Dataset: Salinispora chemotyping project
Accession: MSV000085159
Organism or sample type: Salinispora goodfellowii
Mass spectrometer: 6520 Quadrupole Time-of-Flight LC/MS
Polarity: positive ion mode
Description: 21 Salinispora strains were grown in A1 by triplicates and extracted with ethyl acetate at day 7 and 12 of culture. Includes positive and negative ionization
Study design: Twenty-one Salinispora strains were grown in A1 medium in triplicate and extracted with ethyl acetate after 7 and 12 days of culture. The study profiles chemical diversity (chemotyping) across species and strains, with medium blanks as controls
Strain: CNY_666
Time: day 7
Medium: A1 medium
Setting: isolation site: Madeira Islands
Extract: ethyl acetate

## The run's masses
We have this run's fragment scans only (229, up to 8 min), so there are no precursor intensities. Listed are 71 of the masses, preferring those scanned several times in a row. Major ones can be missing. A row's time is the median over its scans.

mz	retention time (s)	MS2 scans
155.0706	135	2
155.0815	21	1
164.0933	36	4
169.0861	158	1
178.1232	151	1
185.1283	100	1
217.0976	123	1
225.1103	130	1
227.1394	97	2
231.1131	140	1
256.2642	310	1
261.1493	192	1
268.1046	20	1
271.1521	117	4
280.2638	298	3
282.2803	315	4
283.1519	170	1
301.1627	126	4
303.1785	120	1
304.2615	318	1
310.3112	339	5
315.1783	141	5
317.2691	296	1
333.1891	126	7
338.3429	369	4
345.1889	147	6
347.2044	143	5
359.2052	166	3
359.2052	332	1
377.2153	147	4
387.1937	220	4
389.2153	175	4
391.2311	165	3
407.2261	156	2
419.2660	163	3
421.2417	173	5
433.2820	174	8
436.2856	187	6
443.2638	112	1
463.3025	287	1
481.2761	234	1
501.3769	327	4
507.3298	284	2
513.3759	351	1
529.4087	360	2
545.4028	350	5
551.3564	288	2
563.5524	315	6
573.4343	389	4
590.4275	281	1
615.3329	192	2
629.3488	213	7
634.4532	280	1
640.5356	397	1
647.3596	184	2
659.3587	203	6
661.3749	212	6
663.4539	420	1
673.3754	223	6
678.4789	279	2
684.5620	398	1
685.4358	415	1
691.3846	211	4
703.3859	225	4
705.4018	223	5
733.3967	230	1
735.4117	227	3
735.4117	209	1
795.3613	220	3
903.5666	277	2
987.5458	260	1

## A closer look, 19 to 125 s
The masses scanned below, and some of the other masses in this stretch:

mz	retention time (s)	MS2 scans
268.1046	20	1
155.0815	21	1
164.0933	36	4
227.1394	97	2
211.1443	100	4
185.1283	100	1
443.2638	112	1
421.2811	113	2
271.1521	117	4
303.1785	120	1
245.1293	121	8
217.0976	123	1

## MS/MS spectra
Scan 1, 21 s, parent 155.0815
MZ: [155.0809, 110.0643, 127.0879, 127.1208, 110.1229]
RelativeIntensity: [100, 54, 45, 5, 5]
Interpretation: Tentative composition C7H11N2O2+. A better scan would help confirm this.

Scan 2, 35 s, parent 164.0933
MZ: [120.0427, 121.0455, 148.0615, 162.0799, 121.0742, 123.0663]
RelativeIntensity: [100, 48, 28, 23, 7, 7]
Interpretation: Likely 6-dimethylaminopurine, CN(C)c1ncnc2nc[nH]c12 (C7H9N5, [M+H]+). Confidence 0.76. Class: Imidazopyrimidines.
Annotated peaks:
  m/z 120.0427 C5H4N4+•
  m/z 123.0663 C5H7N4+ (loss of C2H3N)
  m/z 148.0615 C6H6N5+ (loss of CH4)
Structure candidates for C7H9N5 [M+H]+, most likely first:
  6-dimethylaminopurine, CN(C)c1ncnc2nc[nH]c12: 0.76
  other: 0.24

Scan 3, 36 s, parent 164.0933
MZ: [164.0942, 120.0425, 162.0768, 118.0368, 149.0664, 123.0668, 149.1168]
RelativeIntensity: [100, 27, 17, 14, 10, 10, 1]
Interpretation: Ion formula C7H10N5+; adduct and structure open.

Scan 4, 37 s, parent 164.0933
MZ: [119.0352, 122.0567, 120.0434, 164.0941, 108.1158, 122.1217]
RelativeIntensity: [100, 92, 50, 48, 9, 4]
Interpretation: C7H9N5, seen as [M+H]+; assigned to 6-dimethylaminopurine, CN(C)c1ncnc2nc[nH]c12. Confidence 0.93.
Annotated peaks:
  m/z 119.0352 C5H3N4+ (loss of C2H7N)
  m/z 120.0434 C5H4N4+•
  m/z 164.0941 precursor
Structure candidates for C7H9N5 [M+H]+, most likely first:
  6-dimethylaminopurine, CN(C)c1ncnc2nc[nH]c12: 0.93
  other: 0.07

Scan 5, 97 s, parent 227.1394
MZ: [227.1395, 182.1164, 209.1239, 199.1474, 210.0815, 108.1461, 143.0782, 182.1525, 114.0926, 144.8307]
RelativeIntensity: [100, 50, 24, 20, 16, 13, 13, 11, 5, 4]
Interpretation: Likely formula C11H18N2O3 ([M+H]+, ion C11H19N2O3+).

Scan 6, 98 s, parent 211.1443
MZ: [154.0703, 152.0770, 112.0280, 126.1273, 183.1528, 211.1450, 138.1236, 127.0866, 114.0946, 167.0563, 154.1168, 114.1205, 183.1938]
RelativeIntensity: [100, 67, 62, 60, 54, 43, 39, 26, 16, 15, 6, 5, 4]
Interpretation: Ion formula C11H19N2O2+; adduct and structure open.

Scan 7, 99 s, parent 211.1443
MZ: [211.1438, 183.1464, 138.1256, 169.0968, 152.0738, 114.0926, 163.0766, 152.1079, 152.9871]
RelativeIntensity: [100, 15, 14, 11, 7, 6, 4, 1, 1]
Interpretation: Likely formula C11H18N2O2 ([M+H]+, ion C11H19N2O2+).

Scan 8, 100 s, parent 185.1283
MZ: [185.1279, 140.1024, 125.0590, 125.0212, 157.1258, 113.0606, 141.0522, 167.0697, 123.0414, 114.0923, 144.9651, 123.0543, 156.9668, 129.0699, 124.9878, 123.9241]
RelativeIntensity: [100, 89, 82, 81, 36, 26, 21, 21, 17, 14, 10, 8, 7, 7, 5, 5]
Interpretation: Tentative composition C9H17N2O2+. A better scan would help confirm this. Some main peaks are unassigned, so the spectrum may be mixed.

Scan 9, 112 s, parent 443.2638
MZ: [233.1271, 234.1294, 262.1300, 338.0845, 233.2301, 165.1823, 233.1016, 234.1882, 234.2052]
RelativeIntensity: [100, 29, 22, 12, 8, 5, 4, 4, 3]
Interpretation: [2M+Na]+ of C11H18N2O2; a weak lead is Cyclo(proline-leucine), CC(C)CC1NC(=O)C2CCCN2C1=O or something close to it. Another ion of the same compound would help confirm this. Confidence 0.61.

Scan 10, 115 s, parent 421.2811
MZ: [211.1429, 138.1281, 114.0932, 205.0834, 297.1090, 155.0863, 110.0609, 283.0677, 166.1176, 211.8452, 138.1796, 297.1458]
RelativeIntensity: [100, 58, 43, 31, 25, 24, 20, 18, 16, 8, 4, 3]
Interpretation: Elutes with scan 9, and the two masses fit one molecule, C11H18N2O2, as [2M+Na]+ there and [2M+H]+ here. [2M+H]+ of C11H18N2O2; a weak lead is Cyclo(proline-leucine), CC(C)CC1NC(=O)C2CCCN2C1=O or something close to it. Another ion of the same compound would help confirm this. Confidence 0.50.
Annotated peaks:
  m/z 110.0609 C6H8NO+
  m/z 138.1281 C9H16N+
  m/z 155.0863 C12H11+
  m/z 166.1176 C5H16N3O3+
  m/z 205.0834 C10H11N3O2+•
  m/z 211.1429 C11H19N2O2+

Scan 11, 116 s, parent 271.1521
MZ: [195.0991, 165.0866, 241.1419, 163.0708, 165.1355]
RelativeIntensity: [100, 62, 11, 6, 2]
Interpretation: No confident match or formula.

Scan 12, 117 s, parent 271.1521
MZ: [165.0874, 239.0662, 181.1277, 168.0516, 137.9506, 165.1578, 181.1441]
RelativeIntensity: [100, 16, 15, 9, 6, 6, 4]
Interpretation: No confident match or formula.

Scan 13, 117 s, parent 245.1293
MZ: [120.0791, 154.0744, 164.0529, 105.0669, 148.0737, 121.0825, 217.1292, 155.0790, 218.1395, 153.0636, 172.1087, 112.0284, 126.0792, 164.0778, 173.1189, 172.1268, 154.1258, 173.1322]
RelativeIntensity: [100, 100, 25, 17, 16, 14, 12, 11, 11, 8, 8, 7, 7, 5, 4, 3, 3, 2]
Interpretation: Ion formula C14H17N2O2+; adduct and structure open. A better scan would help confirm this. Some main peaks are unassigned, so the spectrum may be mixed.

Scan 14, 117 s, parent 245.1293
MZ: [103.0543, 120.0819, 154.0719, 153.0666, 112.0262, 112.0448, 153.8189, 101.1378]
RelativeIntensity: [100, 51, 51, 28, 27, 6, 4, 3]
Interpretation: Likely cyclo(L-Phe-D-Pro), O=C1NC(Cc2ccccc2)C(=O)N2CCCC12 or a close isomer (C14H16N2O2, [M+H]+). Confidence 0.86. Class: Carboxylic acids and derivatives.
Annotated peaks:
  m/z 103.0543 C8H7+
  m/z 112.0262 C4H4N2O2+•
  m/z 153.0666 C7H9N2O2+ (loss of C7H8)

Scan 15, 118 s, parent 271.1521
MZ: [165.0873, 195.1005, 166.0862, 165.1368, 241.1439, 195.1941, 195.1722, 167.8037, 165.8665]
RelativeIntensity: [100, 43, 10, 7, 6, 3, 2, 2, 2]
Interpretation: No annotation.

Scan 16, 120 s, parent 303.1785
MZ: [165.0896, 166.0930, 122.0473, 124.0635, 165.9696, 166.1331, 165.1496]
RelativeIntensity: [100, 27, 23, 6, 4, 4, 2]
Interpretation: Tentative composition C11H23N6O4+. A better scan would help confirm this. Confidence 0.88.
Annotated peaks:
  m/z 122.0473 C6H6N2O+•

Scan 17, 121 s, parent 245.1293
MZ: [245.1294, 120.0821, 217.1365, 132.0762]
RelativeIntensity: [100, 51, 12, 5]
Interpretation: Tentative composition C14H17N2O2+. A better scan would help confirm this.

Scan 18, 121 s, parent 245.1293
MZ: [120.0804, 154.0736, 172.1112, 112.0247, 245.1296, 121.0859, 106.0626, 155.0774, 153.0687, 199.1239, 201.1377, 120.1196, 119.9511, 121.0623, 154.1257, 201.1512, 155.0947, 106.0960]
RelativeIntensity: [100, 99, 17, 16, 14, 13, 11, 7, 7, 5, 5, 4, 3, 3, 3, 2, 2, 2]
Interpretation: Likely cyclo(L-Phe-D-Pro), O=C1NC(Cc2ccccc2)C(=O)N2CCCC12 or a close isomer (C14H16N2O2, [M+H]+). Confidence 0.70. Class: Carboxylic acids and derivatives.
Annotated peaks:
  m/z 120.0804 C8H10N+
  m/z 153.0687 C12H9+ (loss of C2H8N2O2)
  m/z 154.0736 C7H10N2O2+•
  m/z 172.1112 C12H14N+ (loss of C2H3NO2)
  m/z 199.1239 C13H15N2+ (loss of CH2O2)
  m/z 201.1377 C13H17N2+ (loss of CO2)
  m/z 245.1296 precursor

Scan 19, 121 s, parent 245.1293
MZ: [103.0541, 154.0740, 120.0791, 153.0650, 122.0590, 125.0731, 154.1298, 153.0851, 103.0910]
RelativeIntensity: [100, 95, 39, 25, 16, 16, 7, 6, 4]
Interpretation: Likely cyclo(L-Phe-D-Pro), O=C1NC(Cc2ccccc2)C(=O)N2CCCC12 or a close isomer (C14H16N2O2, [M+H]+). Confidence 0.85. Class: Carboxylic acids and derivatives.
Annotated peaks:
  m/z 103.0541 C8H7+
  m/z 122.0590 C7H8NO+
  m/z 153.0650 C7H9N2O2+ (loss of C7H8)
  m/z 154.0740 C7H10N2O2+•

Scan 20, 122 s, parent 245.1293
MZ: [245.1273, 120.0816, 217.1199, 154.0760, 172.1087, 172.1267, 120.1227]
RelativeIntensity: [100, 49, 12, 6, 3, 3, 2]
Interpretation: Likely formula C14H16N2O2 ([M+H]+, ion C14H17N2O2+). A better scan would help confirm this. Confidence 0.78.
Annotated peaks:
  m/z 120.0816 C8H10N+
  m/z 245.1273 precursor

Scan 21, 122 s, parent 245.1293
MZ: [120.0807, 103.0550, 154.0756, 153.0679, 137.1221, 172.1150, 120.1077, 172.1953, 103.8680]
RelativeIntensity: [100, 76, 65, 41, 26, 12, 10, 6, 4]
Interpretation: [M+H]+ of C14H16N2O2; a weak lead is cyclo(L-Phe-D-Pro), O=C1NC(Cc2ccccc2)C(=O)N2CCCC12 or something close to it. Confidence 0.62. Class: Carboxylic acids and derivatives. A better scan would help confirm this.
Annotated peaks:
  m/z 103.0550 C8H7+
  m/z 120.0807 C8H10N+

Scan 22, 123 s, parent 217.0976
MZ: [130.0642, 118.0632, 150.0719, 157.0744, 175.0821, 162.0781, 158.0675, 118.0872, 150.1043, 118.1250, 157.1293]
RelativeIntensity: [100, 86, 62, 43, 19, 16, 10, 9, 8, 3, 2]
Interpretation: Ion formula C12H13N2O2+; adduct and structure open. A better scan would help confirm this. Some main peaks are unassigned, so the spectrum may be mixed.

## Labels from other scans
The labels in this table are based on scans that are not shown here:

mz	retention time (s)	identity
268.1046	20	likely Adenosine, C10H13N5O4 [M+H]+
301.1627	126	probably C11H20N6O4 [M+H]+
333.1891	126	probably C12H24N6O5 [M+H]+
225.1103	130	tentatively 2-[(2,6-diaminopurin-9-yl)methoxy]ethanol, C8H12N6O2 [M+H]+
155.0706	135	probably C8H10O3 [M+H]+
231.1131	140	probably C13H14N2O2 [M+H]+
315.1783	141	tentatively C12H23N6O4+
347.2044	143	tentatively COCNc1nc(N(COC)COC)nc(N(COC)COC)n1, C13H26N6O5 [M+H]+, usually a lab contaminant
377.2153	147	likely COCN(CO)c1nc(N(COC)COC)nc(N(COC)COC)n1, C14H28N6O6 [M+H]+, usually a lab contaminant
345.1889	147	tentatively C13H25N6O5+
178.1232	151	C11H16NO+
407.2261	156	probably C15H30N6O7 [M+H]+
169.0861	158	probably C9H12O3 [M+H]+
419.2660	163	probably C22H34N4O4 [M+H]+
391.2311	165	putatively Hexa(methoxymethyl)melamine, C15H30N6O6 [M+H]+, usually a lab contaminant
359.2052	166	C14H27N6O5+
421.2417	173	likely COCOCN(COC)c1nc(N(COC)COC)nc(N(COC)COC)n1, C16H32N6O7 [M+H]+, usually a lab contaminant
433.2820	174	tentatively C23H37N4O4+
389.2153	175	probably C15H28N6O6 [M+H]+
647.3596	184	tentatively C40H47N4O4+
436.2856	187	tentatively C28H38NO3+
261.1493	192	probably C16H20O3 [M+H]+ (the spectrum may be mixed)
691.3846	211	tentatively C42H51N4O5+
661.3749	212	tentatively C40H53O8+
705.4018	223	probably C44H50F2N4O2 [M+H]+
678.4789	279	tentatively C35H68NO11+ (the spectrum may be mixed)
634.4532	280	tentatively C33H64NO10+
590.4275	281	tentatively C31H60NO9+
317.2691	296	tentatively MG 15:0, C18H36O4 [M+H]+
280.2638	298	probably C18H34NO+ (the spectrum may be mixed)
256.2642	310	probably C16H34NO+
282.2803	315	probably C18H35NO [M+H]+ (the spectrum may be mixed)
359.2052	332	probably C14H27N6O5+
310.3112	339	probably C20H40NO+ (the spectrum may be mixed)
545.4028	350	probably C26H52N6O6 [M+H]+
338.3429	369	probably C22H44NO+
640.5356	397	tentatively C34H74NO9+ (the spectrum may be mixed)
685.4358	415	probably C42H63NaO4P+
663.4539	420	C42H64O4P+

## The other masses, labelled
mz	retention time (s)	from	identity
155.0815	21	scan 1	tentatively C7H11N2O2+
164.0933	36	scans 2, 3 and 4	likely 6-dimethylaminopurine, C7H9N5 [M+H]+
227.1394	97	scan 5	probably C11H18N2O3 [M+H]+
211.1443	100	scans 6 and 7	probably C11H18N2O2 [M+H]+
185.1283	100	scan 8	tentatively C9H17N2O2+ (the spectrum may be mixed)
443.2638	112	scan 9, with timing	probably [2M+Na]+ of the molecule that gives 421.2811 (tentatively Cyclo(proline-leucine) or an isomer)
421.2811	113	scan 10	tentatively Cyclo(proline-leucine) or an isomer, C11H18N2O2 [2M+H]+
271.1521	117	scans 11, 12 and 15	unlabelled
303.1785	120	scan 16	tentatively C11H23N6O4+
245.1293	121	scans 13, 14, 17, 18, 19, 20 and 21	likely cyclo(L-Phe-D-Pro) or an isomer, C14H16N2O2 [M+H]+
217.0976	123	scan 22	probably C12H13N2O2+ (the spectrum may be mixed)
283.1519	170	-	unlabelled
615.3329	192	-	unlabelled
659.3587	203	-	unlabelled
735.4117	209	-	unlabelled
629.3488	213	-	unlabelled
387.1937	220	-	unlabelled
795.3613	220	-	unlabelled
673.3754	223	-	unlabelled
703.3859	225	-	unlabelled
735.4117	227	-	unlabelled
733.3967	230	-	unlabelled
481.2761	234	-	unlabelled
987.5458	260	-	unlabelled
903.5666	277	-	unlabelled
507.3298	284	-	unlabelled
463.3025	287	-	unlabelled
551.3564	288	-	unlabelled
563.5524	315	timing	probably [2M+H]+ of the molecule that gives 282.2803 (C18H35NO)
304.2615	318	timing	probably [M+Na]+ of the molecule that gives 282.2803 (C18H35NO)
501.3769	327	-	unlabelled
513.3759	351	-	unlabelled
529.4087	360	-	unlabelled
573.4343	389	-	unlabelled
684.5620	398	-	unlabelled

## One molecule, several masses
- At 113 s, 2 masses probably come from one molecule, tentatively Cyclo(proline-leucine) or an isomer (C11H18N2O2): 421.2811 [2M+H]+ and 443.2638 [2M+Na]+.
- At 315 s, 3 masses probably come from one molecule, C18H35NO: 282.2803 [M+H]+, 304.2615 [M+Na]+ and 563.5524 [2M+H]+.